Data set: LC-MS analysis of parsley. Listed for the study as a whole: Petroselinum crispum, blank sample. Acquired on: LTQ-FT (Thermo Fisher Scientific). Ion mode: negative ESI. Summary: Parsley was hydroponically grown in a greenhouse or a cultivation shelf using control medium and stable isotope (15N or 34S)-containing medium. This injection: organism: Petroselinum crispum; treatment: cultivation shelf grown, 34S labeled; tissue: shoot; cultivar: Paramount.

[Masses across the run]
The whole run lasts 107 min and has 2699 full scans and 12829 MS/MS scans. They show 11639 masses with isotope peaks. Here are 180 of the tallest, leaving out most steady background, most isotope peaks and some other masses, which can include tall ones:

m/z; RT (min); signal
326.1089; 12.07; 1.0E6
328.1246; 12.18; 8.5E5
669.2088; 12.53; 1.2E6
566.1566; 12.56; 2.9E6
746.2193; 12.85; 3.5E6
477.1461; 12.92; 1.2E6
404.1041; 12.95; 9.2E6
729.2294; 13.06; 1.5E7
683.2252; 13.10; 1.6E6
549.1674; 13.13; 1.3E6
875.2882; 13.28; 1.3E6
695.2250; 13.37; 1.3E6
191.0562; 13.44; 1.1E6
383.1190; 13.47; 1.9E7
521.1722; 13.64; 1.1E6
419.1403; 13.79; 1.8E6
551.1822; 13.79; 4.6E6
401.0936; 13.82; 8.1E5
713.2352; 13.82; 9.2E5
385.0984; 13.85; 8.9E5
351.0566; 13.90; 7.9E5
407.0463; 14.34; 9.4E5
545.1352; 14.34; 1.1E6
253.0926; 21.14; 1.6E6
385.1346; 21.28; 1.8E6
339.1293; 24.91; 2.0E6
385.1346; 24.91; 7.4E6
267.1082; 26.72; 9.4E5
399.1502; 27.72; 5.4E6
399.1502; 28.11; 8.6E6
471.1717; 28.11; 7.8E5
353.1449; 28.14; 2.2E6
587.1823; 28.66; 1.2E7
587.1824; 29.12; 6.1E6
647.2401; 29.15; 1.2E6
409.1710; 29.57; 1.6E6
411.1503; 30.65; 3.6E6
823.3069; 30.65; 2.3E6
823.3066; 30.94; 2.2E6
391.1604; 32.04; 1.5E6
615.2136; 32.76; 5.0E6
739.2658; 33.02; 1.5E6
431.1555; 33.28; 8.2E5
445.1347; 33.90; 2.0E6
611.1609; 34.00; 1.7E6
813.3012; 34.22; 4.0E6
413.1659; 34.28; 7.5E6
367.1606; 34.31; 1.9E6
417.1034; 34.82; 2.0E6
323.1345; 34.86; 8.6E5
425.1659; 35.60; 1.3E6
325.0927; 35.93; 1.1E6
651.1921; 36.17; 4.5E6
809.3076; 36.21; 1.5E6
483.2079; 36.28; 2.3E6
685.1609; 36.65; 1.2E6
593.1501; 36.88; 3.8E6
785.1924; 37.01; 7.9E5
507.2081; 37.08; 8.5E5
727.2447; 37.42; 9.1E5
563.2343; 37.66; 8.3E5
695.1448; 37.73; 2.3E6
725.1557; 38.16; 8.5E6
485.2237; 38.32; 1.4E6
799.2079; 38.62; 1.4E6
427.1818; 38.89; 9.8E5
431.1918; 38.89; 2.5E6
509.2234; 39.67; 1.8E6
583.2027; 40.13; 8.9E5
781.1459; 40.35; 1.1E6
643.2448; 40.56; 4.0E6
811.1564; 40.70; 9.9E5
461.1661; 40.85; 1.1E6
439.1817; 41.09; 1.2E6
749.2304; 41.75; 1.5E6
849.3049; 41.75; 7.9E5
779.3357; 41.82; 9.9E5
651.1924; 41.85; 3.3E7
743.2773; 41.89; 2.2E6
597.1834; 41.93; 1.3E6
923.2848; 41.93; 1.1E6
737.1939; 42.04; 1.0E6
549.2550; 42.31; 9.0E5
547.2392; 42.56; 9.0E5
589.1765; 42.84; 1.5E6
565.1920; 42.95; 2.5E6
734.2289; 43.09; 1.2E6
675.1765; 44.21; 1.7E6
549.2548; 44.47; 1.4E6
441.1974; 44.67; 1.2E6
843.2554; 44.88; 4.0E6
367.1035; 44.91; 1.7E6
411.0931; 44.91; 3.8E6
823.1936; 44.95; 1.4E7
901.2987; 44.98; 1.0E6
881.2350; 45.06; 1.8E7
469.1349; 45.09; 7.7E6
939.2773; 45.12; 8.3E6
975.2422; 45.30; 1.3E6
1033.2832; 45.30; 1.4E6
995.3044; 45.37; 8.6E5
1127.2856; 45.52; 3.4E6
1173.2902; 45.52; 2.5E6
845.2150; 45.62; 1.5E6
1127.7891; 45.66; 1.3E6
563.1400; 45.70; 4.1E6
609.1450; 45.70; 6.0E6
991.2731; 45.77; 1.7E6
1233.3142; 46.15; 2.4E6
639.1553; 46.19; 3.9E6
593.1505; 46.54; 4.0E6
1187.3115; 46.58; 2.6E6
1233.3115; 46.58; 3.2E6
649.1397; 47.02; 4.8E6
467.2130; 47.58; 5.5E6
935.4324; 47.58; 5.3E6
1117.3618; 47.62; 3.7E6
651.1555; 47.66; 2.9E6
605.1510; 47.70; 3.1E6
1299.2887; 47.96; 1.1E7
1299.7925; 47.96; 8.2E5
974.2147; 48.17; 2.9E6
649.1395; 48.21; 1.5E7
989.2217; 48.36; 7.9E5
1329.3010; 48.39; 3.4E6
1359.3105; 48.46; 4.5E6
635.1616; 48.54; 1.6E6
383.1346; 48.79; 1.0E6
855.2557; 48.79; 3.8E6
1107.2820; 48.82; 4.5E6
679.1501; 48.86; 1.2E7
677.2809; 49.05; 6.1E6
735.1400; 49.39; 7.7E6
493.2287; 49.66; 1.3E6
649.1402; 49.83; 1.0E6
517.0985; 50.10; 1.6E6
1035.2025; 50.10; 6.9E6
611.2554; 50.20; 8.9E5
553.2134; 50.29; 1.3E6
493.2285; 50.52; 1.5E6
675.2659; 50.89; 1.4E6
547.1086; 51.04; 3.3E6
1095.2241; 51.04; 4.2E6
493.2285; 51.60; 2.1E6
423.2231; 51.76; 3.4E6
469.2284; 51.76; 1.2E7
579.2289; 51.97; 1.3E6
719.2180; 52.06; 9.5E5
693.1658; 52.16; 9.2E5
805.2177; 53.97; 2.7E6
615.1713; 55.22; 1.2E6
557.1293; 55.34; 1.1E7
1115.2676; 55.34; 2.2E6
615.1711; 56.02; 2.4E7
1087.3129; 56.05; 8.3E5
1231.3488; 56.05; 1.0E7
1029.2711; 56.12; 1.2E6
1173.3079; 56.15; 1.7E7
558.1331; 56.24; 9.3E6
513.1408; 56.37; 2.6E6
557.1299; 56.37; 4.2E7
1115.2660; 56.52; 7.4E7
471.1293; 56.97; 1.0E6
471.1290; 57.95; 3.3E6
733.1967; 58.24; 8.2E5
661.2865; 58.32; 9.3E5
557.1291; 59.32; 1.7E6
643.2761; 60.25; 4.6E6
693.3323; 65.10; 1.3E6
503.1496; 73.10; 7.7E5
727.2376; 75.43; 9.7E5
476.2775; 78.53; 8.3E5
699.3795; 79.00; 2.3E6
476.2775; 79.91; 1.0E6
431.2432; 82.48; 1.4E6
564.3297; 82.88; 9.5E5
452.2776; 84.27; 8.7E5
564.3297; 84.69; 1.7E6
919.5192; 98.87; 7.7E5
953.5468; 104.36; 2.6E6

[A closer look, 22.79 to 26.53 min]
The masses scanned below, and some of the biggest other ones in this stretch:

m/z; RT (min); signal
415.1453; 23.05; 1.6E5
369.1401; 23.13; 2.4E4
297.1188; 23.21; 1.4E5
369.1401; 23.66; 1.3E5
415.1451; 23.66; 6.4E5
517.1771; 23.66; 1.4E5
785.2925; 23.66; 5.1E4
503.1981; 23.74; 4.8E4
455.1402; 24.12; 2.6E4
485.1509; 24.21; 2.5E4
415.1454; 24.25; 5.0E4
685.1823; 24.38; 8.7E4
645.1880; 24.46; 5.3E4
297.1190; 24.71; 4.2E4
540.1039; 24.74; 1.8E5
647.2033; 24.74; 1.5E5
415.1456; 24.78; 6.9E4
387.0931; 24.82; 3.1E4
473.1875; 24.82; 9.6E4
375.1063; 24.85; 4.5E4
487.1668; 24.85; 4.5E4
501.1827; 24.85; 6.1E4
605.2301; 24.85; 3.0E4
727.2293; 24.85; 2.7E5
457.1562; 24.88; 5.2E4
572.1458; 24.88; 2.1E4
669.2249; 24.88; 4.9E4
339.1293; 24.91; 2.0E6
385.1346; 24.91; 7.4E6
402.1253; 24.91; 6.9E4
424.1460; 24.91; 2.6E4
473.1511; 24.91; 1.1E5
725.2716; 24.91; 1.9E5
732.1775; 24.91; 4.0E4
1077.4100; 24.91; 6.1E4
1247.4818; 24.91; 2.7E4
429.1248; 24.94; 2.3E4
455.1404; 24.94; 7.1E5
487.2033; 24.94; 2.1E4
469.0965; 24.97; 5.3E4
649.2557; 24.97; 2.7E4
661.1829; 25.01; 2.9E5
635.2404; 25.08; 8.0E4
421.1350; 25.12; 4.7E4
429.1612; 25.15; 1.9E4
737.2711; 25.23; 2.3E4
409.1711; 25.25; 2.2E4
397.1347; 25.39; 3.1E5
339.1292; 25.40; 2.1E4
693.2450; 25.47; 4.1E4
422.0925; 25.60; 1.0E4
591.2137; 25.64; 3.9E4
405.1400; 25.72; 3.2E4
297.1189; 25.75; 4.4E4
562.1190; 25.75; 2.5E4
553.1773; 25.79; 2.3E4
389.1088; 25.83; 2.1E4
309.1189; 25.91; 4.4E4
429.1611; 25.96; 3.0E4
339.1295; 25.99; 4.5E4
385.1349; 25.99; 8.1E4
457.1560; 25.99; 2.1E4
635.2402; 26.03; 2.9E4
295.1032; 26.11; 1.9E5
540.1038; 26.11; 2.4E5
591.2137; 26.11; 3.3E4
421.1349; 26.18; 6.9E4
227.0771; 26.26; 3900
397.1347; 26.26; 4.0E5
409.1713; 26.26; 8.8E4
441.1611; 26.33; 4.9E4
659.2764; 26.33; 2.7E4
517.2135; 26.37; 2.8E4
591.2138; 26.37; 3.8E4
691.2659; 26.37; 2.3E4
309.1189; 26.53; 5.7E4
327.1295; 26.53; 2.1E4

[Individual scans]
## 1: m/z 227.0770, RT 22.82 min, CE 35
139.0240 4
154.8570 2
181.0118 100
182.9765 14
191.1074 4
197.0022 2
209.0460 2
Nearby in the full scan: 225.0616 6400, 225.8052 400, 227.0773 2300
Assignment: Ion formula C7H15O8-; adduct and structure open. A better scan would help confirm this. Much of the strong signal is not assigned to this ion.

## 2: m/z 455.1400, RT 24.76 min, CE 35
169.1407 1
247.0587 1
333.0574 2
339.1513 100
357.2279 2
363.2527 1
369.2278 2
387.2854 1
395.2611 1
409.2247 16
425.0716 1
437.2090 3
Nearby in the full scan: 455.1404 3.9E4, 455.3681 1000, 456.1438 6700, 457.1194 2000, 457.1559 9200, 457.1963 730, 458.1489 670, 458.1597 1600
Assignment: Ranked ion formulas (unconfirmed): C25H22F3N2OS- 0.30.

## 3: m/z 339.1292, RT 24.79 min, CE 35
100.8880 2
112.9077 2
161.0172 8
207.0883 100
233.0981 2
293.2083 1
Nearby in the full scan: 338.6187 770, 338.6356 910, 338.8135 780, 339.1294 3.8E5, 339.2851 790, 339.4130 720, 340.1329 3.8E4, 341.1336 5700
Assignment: Tentative composition C13H23O10-. A better scan would help confirm this.
Assigned peaks: 207.0883 = C8H15O6-

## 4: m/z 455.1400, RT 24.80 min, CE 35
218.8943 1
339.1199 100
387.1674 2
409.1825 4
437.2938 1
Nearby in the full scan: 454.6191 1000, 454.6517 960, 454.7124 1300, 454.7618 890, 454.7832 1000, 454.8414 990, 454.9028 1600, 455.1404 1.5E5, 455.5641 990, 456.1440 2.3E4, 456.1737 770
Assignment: Ranked ion formulas (unconfirmed): C28H21F2N2S- 0.48; C25H22F3N2OS- 0.43.

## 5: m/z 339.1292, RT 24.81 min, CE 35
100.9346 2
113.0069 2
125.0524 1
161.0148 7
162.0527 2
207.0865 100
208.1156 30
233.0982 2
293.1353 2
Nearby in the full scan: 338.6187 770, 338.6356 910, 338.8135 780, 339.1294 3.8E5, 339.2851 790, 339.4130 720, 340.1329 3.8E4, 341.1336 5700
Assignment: Tentative composition C13H23O10-.
Assigned peaks: 207.0865 = C8H15O6-

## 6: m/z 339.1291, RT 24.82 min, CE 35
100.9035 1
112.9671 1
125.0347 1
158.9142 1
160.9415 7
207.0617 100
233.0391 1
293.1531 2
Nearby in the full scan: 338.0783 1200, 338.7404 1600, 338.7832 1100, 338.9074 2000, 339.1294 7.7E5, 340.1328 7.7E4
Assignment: Tentative composition C13H23O10-. A better scan would help confirm this. Much of the strong signal is not assigned to this ion.

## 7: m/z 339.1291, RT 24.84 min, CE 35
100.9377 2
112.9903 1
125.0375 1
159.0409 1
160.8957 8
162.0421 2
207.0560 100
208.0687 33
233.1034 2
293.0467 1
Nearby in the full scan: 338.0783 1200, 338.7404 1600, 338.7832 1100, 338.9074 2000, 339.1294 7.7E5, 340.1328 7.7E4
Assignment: Tentative composition C13H23O10-. A better scan would help confirm this. Much of the strong signal is not assigned to this ion.

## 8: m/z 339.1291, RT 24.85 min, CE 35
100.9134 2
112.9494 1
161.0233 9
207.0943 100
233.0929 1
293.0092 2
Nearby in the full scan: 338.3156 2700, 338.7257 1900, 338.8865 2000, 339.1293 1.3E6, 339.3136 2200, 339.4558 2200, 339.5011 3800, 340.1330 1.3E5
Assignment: Tentative composition C13H23O10-. A better scan would help confirm this. Much of the strong signal is not assigned to this ion.

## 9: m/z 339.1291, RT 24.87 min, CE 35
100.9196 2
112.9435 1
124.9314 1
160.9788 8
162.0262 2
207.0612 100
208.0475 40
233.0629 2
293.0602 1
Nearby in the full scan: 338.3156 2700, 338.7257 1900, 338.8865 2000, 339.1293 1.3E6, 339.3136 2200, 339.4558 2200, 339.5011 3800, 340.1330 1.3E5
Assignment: Tentative composition C13H23O10-. A better scan would help confirm this. Much of the strong signal is not assigned to this ion.

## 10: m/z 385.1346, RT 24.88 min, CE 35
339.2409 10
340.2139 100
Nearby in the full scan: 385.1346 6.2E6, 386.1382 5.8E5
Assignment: Comes out with scan 3, and together they fit one molecule, C13H24O10, as [M-H]- there and [M+HCOO]- here. The ion is then C14H25O12-.

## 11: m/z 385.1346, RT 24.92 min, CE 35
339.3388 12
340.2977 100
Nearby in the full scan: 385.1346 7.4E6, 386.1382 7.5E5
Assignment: Appears at about the same time as scan 3, and the two masses fit one molecule, C13H24O10, as [M-H]- there and [M+HCOO]- here. So this ion is probably C14H25O12-.

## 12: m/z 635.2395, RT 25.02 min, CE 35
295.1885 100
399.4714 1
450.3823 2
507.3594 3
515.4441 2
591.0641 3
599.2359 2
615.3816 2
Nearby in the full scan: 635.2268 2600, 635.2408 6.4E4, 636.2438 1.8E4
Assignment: Ranked ion formulas (unconfirmed): C37H35N2O8- 0.20.

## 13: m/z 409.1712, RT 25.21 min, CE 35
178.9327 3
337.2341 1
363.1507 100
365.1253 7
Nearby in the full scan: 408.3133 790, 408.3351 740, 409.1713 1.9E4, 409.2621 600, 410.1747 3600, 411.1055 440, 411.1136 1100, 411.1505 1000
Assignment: Tentative composition C17H29O11-. A better scan would help confirm this. Much of the strong signal is not assigned to this ion.

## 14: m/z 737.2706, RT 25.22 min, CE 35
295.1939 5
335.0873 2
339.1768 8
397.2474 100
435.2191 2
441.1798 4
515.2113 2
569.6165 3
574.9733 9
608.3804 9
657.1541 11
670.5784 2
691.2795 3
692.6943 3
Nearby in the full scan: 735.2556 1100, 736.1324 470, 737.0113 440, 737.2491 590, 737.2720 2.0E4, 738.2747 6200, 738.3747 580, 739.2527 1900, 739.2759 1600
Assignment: Ranked ion formulas (unconfirmed): C41H41N2O11- 0.28.

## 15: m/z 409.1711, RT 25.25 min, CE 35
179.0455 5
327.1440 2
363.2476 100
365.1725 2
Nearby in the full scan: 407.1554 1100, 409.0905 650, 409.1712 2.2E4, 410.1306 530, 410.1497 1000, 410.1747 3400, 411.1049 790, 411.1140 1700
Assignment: Tentative composition C17H29O11-. A better scan would help confirm this. Much of the strong signal is not assigned to this ion.

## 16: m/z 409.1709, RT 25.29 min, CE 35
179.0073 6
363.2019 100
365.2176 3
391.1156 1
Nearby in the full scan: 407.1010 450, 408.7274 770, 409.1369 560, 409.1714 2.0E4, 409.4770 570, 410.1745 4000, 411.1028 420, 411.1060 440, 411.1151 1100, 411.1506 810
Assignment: Tentative composition C17H29O11-. A better scan would help confirm this. Much of the strong signal is not assigned to this ion.

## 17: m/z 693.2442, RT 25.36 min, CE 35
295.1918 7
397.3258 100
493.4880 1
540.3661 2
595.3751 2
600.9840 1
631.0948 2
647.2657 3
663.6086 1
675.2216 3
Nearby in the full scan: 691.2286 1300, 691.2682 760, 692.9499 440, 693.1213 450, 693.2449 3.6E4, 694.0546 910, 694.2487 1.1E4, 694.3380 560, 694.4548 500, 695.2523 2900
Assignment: Ranked ion formulas (unconfirmed): C30H47O14P2- 0.61.

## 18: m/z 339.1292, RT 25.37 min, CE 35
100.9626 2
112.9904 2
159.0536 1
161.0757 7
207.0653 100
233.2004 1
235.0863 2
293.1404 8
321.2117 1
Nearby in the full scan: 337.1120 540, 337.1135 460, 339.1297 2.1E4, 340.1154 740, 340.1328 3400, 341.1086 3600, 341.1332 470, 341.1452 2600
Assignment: Ion formula C13H23O10-; adduct and structure open. A better scan would help confirm this.

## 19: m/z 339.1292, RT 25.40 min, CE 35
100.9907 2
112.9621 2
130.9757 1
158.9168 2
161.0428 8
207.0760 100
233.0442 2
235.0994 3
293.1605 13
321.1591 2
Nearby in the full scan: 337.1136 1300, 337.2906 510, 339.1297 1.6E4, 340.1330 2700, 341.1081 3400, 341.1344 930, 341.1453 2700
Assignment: Ion formula C13H23O10-; adduct and structure open. A better scan would help confirm this. Much of the strong signal is not assigned to this ion.

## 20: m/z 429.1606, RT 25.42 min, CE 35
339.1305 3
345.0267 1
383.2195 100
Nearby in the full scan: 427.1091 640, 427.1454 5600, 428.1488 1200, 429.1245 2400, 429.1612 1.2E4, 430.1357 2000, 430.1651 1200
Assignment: Tentative composition C16H29O13-. This ion alone may not settle the call. Much of the strong signal is not assigned to this ion.

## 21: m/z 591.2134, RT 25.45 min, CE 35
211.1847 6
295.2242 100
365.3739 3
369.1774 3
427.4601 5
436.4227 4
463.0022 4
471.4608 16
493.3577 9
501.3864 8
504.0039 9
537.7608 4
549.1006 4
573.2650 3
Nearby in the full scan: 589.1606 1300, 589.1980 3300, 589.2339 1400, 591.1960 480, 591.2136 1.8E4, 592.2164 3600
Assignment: Ranked ion formulas (unconfirmed): C35H31N2O7- 0.16.

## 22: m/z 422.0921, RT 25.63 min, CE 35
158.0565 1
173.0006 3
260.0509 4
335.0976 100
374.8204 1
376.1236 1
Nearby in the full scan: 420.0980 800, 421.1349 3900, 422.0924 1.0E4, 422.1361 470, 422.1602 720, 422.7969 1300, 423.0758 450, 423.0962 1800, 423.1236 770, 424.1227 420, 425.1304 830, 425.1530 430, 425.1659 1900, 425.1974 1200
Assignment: Unassigned.

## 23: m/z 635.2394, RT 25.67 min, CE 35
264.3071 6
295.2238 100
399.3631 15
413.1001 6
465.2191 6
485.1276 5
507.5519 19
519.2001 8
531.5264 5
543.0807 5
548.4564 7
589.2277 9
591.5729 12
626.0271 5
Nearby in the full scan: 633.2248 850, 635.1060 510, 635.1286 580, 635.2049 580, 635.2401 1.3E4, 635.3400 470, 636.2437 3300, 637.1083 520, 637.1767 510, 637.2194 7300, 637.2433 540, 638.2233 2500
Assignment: Ranked ion formulas (unconfirmed): C26H43N4O10S2- 0.15.

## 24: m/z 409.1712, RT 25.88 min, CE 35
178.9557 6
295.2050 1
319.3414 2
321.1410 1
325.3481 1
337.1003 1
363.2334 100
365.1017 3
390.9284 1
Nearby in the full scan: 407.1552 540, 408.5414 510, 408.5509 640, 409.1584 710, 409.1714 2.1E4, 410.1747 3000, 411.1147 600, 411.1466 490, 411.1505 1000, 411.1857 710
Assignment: Tentative composition C17H29O11-. This ion alone may not settle the call. Much of the strong signal is not assigned to this ion.

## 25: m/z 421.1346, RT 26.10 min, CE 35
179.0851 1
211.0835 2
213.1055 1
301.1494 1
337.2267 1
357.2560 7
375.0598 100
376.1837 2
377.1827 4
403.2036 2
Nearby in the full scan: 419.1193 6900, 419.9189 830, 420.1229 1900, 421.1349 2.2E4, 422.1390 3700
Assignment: Ion formula C17H25O12-; adduct and structure open. A better scan would help confirm this. Much of the strong signal is not assigned to this ion.

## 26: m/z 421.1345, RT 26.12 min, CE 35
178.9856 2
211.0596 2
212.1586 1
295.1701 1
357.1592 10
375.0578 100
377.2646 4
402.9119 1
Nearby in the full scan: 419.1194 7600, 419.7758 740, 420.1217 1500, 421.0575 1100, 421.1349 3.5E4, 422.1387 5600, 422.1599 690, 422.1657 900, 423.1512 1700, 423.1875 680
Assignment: Ion formula C17H25O12-; adduct and structure open. A better scan would help confirm this. Much of the strong signal is not assigned to this ion.

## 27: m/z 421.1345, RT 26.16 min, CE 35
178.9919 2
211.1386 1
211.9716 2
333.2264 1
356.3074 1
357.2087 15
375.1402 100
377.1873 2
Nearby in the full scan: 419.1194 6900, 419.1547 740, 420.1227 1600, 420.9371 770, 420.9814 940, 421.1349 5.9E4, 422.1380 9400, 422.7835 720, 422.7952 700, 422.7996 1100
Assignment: Ion formula C17H25O12-; adduct and structure open. A better scan would help confirm this. Much of the strong signal is not assigned to this ion.

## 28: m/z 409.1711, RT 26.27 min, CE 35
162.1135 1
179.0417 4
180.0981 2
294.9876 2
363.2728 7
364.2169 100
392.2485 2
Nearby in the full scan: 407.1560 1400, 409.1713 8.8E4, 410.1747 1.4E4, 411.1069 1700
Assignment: Tentative composition C17H29O11-. A better scan would help confirm this. Much of the strong signal is not assigned to this ion.

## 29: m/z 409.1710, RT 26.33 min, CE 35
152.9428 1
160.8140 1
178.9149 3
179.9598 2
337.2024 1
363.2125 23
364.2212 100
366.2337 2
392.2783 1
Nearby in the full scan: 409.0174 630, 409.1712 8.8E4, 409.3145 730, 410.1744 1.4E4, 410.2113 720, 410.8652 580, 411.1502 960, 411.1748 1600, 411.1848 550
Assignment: Ion formula C17H29O11-; adduct and structure open. A better scan would help confirm this. Much of the strong signal is not assigned to this ion.

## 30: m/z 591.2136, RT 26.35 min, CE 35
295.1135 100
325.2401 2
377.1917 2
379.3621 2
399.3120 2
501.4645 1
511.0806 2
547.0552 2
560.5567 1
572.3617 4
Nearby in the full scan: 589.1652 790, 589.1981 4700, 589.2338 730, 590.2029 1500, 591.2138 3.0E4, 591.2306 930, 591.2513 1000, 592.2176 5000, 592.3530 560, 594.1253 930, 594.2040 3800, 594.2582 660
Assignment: Ranked ion formulas (unconfirmed): C35H31N2O7- 0.20.

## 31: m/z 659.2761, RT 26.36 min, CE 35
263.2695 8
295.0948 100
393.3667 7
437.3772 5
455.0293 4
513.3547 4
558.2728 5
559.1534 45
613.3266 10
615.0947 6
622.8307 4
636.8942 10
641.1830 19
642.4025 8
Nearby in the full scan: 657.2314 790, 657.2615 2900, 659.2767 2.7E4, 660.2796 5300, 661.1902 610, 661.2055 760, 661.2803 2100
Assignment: Ranked ion formulas (unconfirmed): C40H39N2O7- 0.17.

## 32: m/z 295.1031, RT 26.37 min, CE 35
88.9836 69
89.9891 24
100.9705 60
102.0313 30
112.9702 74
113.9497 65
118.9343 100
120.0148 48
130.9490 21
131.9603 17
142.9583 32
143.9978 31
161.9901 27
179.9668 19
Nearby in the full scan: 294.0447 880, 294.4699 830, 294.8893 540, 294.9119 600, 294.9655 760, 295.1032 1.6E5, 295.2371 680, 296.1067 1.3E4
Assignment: Ion formula C11H19O9-; adduct and structure open. A better scan would help confirm this. Much of the strong signal is not assigned to this ion.

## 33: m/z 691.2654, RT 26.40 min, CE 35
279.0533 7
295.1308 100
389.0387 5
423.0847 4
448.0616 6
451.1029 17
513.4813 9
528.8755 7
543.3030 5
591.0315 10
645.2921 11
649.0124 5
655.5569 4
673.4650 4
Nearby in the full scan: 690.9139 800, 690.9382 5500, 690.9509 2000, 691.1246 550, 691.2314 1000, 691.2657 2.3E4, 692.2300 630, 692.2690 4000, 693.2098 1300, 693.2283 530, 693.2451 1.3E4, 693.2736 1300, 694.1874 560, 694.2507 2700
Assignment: Ranked ion formulas (unconfirmed): C41H40FN2O5S- 0.22.

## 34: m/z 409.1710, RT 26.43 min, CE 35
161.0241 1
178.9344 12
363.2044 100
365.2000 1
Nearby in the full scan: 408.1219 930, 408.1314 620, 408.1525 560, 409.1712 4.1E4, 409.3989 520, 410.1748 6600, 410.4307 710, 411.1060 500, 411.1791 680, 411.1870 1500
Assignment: Tentative composition C17H29O11-. A better scan would help confirm this. Much of the strong signal is not assigned to this ion.

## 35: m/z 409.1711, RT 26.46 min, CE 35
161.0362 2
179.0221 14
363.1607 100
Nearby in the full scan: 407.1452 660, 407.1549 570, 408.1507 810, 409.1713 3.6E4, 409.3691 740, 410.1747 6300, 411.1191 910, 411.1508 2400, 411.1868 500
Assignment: Tentative composition C17H29O11-.

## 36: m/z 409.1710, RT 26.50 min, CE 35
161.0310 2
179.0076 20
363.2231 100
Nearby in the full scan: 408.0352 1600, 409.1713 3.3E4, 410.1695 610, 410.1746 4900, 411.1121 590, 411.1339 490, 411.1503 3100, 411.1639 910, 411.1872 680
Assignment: Tentative composition C17H29O11-. A better scan would help confirm this. Much of the strong signal is not assigned to this ion.

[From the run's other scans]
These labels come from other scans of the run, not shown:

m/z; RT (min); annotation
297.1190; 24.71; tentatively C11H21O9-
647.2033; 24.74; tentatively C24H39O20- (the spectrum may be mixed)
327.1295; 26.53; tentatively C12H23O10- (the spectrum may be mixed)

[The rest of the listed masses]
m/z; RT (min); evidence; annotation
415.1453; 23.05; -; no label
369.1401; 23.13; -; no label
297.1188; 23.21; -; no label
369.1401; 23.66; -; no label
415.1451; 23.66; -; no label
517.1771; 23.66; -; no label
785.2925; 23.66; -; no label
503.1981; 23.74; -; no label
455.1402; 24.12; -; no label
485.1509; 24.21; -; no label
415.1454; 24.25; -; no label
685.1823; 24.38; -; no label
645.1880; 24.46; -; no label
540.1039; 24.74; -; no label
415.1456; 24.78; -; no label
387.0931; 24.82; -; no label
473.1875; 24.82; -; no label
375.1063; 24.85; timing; probably [M+Cl]- of the molecule that gives 385.1346 (tentatively C13H24O10)
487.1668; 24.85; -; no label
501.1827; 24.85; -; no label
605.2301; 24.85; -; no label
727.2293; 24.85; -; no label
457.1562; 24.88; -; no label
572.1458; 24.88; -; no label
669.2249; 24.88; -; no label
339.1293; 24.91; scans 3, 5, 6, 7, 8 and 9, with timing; probably [M-H]- of the molecule that gives 385.1346 (tentatively C13H24O10)
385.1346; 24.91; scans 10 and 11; tentatively C14H25O12- (the spectrum may be mixed), which with 339.1293, 375.1063 and 402.1253 fits [M+HCOO]- of C13H24O10
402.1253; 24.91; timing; probably [M+NO3]- of the molecule that gives 385.1346 (tentatively C13H24O10)
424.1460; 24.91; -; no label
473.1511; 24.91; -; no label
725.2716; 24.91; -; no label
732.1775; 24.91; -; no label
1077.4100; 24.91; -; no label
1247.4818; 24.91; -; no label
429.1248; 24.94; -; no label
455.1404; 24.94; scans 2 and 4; no label
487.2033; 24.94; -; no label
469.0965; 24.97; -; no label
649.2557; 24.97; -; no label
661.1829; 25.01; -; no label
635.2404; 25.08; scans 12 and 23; no label
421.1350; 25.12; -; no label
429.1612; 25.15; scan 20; tentatively C16H29O13- (the spectrum may be mixed)
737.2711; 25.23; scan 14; no label
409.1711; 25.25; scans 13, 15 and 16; tentatively C17H29O11- (the spectrum may be mixed)
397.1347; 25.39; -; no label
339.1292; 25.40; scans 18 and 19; probably C13H23O10-
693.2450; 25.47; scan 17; no label
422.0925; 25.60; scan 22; no label
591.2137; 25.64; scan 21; no label
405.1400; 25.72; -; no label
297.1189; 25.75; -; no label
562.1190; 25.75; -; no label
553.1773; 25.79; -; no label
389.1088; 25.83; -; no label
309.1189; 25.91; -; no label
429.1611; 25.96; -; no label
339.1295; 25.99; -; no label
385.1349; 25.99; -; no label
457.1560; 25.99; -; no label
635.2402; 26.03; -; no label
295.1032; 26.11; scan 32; probably C11H19O9- (the spectrum may be mixed)
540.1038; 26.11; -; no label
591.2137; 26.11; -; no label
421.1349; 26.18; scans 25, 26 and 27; probably C17H25O12- (the spectrum may be mixed)
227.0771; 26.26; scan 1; probably C7H15O8- (the spectrum may be mixed)
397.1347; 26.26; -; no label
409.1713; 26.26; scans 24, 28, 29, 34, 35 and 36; tentatively C17H29O11- (the spectrum may be mixed)
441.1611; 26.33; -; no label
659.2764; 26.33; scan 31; no label
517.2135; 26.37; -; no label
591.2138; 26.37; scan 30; no label
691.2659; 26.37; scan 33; no label
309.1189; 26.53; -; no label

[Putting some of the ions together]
- At 24.91 min, 4 masses probably come from one molecule, C13H24O10: 385.1346 [M+HCOO]-, 339.1293 [M-H]-, 375.1063 [M+Cl]- and 402.1253 [M+NO3]-.